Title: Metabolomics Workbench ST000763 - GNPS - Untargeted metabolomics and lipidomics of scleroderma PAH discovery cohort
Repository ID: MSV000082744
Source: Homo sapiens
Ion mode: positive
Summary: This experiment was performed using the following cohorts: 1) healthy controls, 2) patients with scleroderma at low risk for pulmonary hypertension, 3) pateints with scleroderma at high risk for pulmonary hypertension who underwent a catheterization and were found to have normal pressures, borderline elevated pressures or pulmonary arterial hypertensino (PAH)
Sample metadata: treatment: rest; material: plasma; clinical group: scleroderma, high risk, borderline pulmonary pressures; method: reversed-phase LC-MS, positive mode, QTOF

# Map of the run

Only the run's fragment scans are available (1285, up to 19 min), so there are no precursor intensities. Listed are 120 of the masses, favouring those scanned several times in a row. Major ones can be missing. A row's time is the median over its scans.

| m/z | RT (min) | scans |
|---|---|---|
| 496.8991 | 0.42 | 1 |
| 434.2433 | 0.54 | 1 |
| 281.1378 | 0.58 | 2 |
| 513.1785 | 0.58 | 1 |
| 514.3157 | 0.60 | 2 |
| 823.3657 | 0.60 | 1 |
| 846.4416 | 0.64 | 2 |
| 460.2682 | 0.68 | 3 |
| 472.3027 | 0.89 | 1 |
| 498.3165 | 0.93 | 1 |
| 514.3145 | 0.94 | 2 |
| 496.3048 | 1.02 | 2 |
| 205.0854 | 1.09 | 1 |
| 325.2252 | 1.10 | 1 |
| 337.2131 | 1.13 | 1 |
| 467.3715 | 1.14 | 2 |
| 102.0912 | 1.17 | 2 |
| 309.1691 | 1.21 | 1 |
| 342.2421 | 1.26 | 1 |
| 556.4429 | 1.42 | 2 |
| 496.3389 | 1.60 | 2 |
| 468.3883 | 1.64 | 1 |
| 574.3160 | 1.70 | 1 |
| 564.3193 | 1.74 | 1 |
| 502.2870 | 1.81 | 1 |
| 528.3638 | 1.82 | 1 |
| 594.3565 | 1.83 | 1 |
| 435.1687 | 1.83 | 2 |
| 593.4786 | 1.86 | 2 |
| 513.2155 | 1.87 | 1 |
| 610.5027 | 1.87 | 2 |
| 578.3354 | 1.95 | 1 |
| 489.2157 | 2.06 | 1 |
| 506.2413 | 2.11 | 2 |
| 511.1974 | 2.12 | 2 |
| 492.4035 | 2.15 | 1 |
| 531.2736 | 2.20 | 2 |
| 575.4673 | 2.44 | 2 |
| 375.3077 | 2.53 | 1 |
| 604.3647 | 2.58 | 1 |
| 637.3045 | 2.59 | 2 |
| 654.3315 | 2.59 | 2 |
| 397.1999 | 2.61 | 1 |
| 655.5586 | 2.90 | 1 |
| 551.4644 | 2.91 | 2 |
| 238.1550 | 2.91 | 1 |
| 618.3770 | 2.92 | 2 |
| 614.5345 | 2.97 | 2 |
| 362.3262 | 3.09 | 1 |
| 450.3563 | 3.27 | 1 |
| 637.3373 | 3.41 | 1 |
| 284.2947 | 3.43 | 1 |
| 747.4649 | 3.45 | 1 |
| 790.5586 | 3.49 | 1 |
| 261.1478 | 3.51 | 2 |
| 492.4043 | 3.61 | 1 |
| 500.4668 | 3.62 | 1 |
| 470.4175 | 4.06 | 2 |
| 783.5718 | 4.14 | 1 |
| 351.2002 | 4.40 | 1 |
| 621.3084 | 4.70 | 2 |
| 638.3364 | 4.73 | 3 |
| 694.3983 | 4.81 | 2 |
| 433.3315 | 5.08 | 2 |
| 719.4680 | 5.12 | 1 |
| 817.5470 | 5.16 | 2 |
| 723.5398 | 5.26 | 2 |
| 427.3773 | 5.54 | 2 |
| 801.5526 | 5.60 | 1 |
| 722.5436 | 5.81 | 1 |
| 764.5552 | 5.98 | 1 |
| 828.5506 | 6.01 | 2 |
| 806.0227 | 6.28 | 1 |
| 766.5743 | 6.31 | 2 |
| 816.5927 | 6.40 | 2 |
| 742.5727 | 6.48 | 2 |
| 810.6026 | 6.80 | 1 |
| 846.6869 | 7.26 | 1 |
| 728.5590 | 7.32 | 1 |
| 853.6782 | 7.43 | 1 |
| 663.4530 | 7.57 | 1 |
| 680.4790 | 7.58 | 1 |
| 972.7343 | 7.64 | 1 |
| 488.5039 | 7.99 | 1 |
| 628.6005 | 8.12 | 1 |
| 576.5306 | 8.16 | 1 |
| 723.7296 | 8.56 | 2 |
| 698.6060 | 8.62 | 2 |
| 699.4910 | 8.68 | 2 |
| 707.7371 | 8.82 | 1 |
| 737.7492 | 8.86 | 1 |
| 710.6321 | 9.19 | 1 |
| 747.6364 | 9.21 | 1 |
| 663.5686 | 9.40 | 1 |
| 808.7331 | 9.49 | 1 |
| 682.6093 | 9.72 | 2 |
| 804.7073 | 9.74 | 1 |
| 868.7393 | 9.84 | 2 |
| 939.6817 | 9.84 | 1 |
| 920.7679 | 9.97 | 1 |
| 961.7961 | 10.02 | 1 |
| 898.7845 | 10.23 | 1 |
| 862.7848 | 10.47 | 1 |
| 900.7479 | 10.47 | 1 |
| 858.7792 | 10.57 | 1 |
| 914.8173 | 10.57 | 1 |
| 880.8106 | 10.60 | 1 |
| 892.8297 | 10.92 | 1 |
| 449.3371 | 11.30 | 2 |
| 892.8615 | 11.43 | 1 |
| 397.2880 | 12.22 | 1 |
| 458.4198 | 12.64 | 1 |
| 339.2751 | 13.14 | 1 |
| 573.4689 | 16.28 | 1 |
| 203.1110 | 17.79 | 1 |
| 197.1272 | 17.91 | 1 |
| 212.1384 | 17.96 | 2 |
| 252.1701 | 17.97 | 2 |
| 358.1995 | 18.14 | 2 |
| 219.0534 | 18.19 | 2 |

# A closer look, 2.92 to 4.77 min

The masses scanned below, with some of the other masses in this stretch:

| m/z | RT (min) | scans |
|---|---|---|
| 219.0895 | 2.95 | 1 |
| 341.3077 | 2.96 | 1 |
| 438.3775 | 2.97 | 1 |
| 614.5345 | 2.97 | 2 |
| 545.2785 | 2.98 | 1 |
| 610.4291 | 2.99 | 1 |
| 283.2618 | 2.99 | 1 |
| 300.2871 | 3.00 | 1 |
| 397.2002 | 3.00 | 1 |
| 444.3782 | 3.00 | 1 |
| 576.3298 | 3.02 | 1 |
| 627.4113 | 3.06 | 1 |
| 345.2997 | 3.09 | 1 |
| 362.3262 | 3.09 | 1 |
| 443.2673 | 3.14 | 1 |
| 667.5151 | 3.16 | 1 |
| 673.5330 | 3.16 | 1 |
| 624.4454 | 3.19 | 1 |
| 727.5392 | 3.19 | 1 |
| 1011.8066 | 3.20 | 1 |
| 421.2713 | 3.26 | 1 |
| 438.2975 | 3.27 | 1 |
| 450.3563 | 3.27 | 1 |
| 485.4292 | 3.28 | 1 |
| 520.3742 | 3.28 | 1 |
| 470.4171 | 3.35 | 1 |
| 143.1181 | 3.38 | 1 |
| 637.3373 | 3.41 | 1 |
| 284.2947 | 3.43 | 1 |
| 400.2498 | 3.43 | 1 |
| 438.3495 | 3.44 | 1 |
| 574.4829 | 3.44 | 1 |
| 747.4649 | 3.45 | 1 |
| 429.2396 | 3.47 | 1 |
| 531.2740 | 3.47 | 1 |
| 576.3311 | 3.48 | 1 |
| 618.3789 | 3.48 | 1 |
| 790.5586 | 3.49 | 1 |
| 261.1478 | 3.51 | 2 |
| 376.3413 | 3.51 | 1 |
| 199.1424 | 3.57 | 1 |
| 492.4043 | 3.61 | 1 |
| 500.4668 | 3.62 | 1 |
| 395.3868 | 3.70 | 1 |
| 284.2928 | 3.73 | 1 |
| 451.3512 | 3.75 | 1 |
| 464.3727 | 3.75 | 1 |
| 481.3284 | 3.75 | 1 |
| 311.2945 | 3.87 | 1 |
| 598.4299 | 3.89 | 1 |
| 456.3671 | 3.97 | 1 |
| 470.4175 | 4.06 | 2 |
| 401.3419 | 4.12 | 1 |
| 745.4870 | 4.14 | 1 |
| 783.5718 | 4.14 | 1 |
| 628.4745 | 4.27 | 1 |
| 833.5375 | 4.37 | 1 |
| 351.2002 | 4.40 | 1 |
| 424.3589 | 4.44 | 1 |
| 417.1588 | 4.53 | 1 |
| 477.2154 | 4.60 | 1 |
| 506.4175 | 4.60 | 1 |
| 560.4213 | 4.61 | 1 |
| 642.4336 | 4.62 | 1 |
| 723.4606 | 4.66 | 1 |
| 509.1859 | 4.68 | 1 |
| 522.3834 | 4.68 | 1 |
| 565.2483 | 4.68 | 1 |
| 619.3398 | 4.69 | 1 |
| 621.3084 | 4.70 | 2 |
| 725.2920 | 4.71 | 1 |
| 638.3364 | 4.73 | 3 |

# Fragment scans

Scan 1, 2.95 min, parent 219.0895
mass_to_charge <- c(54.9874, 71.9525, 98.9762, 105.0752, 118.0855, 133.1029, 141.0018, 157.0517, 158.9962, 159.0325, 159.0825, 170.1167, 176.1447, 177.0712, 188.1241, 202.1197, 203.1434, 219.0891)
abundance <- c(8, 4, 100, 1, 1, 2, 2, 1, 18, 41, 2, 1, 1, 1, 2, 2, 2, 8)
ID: Likely metal adduct ion. Confidence 0.71.

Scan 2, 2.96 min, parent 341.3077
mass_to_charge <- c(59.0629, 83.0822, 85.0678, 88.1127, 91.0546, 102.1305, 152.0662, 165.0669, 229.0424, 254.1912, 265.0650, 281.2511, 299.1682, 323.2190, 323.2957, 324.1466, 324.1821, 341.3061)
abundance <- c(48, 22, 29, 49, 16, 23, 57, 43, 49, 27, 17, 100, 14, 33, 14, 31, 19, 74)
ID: Small ions: 91.0546 C7H7+, 88.1127 C5H14N+.

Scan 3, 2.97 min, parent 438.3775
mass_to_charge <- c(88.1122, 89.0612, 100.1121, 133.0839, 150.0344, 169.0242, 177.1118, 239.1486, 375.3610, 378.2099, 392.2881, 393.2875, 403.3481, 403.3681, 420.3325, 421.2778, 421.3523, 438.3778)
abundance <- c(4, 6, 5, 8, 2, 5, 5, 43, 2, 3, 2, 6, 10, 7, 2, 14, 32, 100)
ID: Ion formula probably C23H52NO6+. Confidence 0.61.
Peak assignments:
  438.3778 C23H52NO6+ precursor
  421.3523 C23H49O6+ (loss of NH3)
  239.1486 C10H23O6+ (loss of C13H29N)
Possible structures for C23H48O6 [M+NH4]+ (probability):
  2-[2-[2-[2-(2-tridecoxyethoxy)ethoxy]ethoxy]ethoxy]ethanol, CCCCCCCCCCCCCOCCOCCOCCOCCOCCO 0.38
  other 0.62

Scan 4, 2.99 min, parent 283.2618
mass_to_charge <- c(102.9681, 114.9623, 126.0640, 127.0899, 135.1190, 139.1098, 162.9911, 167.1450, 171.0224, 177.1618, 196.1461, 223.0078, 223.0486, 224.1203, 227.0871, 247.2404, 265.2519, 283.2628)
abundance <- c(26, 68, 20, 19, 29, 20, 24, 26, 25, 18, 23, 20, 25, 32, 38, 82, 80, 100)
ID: Losses from the precursor: H2O to 265.2519, 2 H2O to 247.2404.

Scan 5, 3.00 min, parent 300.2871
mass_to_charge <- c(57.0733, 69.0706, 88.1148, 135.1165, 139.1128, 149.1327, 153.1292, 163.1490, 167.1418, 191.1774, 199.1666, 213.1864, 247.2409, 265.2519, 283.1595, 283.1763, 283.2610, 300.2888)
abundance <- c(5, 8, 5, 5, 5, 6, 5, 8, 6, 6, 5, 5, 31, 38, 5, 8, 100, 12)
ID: Losses from the precursor: NH3 to 283.2610. Small ions: 69.0706 C5H9+.

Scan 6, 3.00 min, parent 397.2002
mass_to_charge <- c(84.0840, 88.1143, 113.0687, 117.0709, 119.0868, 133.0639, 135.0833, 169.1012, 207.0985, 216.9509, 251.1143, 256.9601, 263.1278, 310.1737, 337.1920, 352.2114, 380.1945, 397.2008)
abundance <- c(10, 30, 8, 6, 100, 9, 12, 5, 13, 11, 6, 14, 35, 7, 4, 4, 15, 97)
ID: Ion formula C24H29O5+; adduct and structure open. A better scan would help confirm this.

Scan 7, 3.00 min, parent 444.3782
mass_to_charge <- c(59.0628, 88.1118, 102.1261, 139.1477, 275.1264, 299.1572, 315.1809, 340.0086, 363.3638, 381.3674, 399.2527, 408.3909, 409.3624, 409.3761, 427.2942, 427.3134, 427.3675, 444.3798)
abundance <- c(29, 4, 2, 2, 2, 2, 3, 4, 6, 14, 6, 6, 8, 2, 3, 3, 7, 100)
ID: Small ions: 139.1477 C10H19+, 88.1118 C5H14N+.

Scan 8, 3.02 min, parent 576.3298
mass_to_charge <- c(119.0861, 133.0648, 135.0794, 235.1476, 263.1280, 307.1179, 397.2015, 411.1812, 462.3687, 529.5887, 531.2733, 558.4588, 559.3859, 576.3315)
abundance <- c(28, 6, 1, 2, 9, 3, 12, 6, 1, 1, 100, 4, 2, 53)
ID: Candidate ion formulas, none certain: C35H46NO6+, score 0.10. Losses from the precursor: C2H7N to 531.2733. Small ions: 119.0861 C9H11+.

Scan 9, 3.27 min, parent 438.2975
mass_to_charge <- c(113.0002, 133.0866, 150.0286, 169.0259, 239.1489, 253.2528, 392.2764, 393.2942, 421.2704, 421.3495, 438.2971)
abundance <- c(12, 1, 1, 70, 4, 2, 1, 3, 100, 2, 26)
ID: Candidate ion formulas, none certain: C21H45NO6P+, score 0.76; C26H41NNaO3+, score 0.23. Under C21H45NO6P+: assigned product ions: 421.2704 C21H42O6P+, 169.0259 C4H10O5P+, 113.0002 CH6O4P+. Losses from the precursor: NH3 to 421.2704.

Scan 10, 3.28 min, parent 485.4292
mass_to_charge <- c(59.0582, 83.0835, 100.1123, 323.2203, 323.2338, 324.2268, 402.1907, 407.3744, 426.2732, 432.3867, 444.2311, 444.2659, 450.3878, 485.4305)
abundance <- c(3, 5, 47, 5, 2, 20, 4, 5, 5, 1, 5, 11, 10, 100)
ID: Ion formula probably C28H57N2O4+. A better scan would help confirm this.

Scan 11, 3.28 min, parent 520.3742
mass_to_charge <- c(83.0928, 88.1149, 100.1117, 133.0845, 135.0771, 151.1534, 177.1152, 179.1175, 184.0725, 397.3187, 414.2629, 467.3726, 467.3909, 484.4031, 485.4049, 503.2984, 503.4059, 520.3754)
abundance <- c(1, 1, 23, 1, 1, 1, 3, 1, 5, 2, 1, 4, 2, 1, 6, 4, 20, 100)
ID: Ion formula probably C27H55NO6P+. A better scan would help confirm this. Confidence 0.74.
Peak assignments:
  520.3754 C27H55NO6P+ precursor
  184.0725 C5H15NO4P+
  177.1152 C11H15NO+•
  100.1117 C6H14N+

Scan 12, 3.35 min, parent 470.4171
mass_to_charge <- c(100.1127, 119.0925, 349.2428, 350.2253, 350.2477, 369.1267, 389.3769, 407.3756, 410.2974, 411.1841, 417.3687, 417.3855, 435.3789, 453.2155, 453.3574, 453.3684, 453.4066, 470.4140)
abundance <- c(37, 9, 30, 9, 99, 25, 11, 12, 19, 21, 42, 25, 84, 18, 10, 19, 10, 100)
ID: Losses from the precursor: H2O + NH3 to 435.3789. Small ions: 100.1127 C6H14N+.

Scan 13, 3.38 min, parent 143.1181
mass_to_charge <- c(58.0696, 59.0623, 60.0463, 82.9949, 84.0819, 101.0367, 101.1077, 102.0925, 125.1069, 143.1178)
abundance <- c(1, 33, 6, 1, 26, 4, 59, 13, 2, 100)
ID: Ion formula probably C7H15N2O+. The call may need more than this one scan.

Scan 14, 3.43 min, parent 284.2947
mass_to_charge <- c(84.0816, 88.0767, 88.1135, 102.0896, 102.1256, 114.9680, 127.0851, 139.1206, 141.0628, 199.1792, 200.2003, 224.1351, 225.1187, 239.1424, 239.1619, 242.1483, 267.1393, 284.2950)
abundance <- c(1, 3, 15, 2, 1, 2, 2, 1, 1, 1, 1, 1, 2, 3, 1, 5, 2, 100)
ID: Ion C18H38NO+, likely [M+H]+ of C18H37NO; structure open.

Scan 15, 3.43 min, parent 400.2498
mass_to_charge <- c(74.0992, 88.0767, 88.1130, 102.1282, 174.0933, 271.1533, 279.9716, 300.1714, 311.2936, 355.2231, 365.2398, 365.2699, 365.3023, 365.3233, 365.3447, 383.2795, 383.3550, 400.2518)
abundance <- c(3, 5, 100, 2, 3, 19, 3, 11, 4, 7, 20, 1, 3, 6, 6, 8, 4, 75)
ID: Candidate ion formulas, none certain: C21H38NO4S+, score 0.20. Small ions: 88.1130 C5H14N+, 88.0767 C4H10NO+.

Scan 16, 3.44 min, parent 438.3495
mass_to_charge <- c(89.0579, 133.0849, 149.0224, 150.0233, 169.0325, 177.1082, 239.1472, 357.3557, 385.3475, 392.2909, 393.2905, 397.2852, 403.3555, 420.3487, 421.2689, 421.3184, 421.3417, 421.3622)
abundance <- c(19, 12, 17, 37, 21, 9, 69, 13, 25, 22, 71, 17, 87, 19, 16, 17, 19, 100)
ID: Losses from the precursor: C2H7N to 393.2905.

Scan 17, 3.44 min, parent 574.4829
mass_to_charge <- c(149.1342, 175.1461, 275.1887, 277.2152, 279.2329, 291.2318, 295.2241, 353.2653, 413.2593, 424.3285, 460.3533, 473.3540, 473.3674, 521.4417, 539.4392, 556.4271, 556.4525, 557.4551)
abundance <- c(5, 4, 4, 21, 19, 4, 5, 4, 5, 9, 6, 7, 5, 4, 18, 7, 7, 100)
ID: Ion formula C36H64NO4+; adduct and structure open. A better scan would help confirm this. Confidence 0.97.
Peak assignments:
  557.4551 C36H61O4+ (loss of NH3)
  279.2329 C18H31O2+
  277.2152 C18H29O2+
Possible structures for C36H60O4 [M+NH4]+ (probability):
  CCC=CCC=CCC=CCCCCCCCC(=O)OOC(=O)CCCCCCCC=CCC=CCCCCC 0.06
  CCC=CCC=CCC=CCCCCCCCC(=O)OC(CCCCCCC=CCC=CCCCCC)C(=O)O 0.04
  C=CCCCCC1C=CC(CCCCCCCC(=O)O)C(C=CCCCCCCCC(=O)O)C1CCCCC=C 0.03
  other 0.87

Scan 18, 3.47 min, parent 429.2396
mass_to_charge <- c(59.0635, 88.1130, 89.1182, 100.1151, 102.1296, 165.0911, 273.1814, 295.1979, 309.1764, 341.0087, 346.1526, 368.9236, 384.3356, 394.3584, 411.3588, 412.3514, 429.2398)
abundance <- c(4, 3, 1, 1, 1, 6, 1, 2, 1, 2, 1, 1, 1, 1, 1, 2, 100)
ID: Likely siloxane background ion. A better scan would help confirm this. Confidence 0.93.

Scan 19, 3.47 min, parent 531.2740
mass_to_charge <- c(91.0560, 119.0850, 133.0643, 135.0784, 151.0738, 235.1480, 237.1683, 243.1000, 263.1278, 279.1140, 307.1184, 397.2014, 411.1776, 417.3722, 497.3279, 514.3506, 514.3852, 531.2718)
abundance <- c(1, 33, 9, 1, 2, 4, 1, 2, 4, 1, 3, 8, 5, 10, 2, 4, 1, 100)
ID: Ion formula probably C33H39O6+. This ion alone may not settle the call. Confidence 0.80.
Peak assignments:
  531.2718 C33H39O6+ precursor
  397.2014 C24H29O5+ (loss of C9H10O)
  307.1184 C16H19O6+
  263.1278 C15H19O4+
  235.1480 C18H19+
  133.0643 C9H9O+
  119.0850 C9H11+

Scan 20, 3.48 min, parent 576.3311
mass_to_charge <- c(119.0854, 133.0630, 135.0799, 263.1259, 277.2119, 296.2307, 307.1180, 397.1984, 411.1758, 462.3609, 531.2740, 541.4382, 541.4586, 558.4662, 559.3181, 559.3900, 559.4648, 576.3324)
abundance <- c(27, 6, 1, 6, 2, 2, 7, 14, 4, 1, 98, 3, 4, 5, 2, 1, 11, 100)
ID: Losses from the precursor: C2H7N to 531.2740. Small ions: 119.0854 C9H11+.

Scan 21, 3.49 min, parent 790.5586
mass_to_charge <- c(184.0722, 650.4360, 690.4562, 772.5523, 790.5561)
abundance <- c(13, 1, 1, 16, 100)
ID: Ion formula probably C42H81NO10P+. Confidence 0.90.
Peak assignments:
  790.5561 C42H81NO10P+ precursor
  772.5523 C42H79NO9P+ (loss of H2O)
  650.4360 C33H65NO9P+ (loss of C9H16O)

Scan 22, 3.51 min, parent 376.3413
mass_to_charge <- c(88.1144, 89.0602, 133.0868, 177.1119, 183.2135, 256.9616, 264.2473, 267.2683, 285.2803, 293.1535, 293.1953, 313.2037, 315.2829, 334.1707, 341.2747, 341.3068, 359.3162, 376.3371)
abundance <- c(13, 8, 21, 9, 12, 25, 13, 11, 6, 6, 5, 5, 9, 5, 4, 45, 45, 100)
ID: Losses from the precursor: NH3 to 359.3162. Small ions: 133.0868 C6H13O3+, 89.0602 C4H9O2+.

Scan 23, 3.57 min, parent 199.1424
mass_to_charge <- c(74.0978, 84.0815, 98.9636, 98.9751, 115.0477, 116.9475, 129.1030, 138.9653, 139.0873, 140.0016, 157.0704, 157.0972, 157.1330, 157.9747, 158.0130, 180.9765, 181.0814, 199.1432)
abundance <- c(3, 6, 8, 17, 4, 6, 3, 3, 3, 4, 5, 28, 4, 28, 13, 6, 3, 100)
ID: Losses from the precursor: C2H2O to 157.1330. Small ions: 139.0873 C7H11N2O+, 129.1030 C6H13N2O+.

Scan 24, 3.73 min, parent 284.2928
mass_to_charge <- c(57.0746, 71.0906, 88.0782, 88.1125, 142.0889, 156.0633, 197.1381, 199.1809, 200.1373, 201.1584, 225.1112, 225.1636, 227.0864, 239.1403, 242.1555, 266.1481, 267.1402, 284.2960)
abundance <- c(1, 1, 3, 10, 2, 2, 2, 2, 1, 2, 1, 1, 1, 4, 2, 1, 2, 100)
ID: Ion formula probably C18H38NO+. A better scan would help confirm this.

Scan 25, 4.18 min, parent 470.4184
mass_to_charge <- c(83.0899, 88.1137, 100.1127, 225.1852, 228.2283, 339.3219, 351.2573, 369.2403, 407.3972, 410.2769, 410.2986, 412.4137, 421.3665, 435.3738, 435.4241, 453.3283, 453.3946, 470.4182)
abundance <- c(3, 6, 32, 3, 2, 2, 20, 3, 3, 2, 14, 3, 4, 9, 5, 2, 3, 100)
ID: Ion formula C28H56NO4+; adduct and structure open. A better scan would help confirm this.

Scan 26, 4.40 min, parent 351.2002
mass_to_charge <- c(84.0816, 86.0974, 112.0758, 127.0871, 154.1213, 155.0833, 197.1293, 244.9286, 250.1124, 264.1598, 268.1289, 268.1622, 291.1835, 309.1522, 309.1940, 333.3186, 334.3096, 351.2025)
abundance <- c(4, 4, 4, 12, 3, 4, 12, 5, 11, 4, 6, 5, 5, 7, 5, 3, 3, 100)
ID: Small ions: 127.0871 C6H11N2O+, 86.0974 C5H12N+, 84.0816 C5H10N+.

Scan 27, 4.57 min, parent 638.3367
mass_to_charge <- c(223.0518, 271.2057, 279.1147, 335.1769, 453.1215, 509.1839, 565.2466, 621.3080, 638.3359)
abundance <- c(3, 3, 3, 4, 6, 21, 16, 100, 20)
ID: Ion formula probably C33H54NO7P2+. Confidence 0.59.
Peak assignments:
  638.3359 C33H54NO7P2+ precursor
  621.3080 C33H51O7P2+ (loss of NH3)
  565.2466 C29H43O7P2+ (loss of C4H11N)
  509.1839 C25H35O7P2+ (loss of C8H19N)
  453.1215 C21H27O7P2+ (loss of C12H27N)
Possible structures for C33H50O7P2 [M+NH4]+ (probability):
  CC(C)(C)c1ccc(OP2OCC3(CO2)COP(=O)(Oc2ccc(C(C)(C)C)cc2C(C)(C)C)OC3)c(C(C)(C)C)c1 0.39
  other 0.61

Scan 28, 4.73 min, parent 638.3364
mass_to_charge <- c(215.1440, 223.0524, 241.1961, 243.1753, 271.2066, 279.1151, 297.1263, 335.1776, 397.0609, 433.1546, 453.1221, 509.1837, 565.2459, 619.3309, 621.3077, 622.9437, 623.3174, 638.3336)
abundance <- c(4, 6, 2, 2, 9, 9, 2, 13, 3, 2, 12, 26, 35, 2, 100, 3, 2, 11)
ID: Ion formula probably C33H54NO7P2+. Confidence 0.59.
Peak assignments:
  638.3336 C33H54NO7P2+ precursor
  621.3077 C33H51O7P2+ (loss of NH3)
  565.2459 C29H43O7P2+ (loss of C4H11N)
  509.1837 C25H35O7P2+ (loss of C8H19N)
  453.1221 C21H27O7P2+ (loss of C12H27N)
  279.1151 C15H20O3P+
  271.2066 C19H27O+
  223.0524 C11H12O3P+
Possible structures for C33H50O7P2 [M+NH4]+ (probability):
  CC(C)(C)c1ccc(OP2OCC3(CO2)COP(=O)(Oc2ccc(C(C)(C)C)cc2C(C)(C)C)OC3)c(C(C)(C)C)c1 0.39
  other 0.61

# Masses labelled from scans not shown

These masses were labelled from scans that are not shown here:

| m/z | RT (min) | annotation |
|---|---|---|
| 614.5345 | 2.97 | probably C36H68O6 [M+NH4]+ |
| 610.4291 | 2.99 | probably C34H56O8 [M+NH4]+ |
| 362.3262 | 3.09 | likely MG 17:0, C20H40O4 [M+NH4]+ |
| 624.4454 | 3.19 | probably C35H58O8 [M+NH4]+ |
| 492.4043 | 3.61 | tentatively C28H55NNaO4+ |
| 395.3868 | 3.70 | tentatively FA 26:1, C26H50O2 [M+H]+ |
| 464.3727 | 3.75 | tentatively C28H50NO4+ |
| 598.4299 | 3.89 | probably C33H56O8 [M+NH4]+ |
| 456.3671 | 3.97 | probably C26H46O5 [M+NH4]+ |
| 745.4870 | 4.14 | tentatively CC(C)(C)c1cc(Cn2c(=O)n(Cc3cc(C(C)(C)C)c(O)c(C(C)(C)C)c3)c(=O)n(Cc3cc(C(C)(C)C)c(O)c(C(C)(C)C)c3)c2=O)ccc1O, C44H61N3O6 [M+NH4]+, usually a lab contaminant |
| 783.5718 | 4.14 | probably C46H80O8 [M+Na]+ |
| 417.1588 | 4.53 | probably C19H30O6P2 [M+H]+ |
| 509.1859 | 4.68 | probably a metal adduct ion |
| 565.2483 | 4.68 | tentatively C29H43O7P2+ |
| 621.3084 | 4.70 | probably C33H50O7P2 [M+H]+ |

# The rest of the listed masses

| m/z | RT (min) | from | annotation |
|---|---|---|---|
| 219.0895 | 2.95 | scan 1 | probably a metal adduct ion |
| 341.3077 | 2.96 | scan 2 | unassigned |
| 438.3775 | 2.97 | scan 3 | tentatively C23H52NO6+ |
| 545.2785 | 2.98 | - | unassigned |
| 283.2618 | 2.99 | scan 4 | unassigned |
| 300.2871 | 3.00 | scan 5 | unassigned |
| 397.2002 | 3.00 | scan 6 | probably C24H29O5+ |
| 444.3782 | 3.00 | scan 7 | unassigned |
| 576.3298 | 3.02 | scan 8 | unassigned |
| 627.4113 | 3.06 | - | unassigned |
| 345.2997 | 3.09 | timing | probably [M+H]+ of the molecule that gives 362.3262 (likely MG 17:0) |
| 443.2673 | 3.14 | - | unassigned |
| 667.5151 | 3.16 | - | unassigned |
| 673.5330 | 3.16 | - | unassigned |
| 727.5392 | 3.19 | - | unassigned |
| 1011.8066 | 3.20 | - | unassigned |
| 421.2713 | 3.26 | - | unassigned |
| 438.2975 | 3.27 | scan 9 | unassigned |
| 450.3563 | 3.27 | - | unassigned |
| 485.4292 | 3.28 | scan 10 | tentatively C28H57N2O4+ |
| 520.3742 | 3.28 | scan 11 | tentatively C27H55NO6P+ |
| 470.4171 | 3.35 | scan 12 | unassigned |
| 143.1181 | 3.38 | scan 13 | tentatively C7H15N2O+ |
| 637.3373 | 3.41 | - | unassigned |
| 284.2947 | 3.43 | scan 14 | probably C18H37NO [M+H]+ |
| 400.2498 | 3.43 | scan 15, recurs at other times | unassigned (perhaps background, or a peak's tail) |
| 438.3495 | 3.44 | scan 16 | unassigned |
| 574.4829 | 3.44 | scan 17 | probably C36H64NO4+ |
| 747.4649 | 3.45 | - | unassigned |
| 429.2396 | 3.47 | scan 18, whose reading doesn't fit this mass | unassigned |
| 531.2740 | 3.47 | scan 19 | tentatively C33H39O6+ |
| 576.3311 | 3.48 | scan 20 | unassigned |
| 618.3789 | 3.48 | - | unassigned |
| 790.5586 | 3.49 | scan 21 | tentatively C42H81NO10P+ |
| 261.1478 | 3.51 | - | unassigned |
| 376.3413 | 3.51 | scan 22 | unassigned |
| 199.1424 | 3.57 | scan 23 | unassigned |
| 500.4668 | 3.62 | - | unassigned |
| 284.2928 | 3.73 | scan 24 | tentatively C18H38NO+ |
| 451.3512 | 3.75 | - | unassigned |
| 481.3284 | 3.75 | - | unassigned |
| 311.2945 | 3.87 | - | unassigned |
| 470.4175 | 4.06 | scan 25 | probably C28H56NO4+ |
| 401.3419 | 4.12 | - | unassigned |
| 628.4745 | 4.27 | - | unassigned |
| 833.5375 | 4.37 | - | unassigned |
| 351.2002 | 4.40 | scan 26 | unassigned |
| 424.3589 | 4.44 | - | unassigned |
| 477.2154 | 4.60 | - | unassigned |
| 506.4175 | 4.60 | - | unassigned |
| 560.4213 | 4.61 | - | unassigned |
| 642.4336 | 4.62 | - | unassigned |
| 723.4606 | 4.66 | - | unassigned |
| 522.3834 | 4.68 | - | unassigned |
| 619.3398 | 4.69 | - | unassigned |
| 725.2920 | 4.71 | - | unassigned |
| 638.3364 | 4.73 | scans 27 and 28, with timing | probably [M+NH4]+ of the molecule that gives 621.3084 (C33H50O7P2) |

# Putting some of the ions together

- At 3.09 min, 2 masses probably come from one molecule, likely MG 17:0 (C20H40O4): 362.3262 [M+NH4]+ and 345.2997 [M+H]+.
- At 4.70 min, 2 masses probably come from one molecule, C33H50O7P2: 621.3084 [M+H]+ and 638.3364 [M+NH4]+.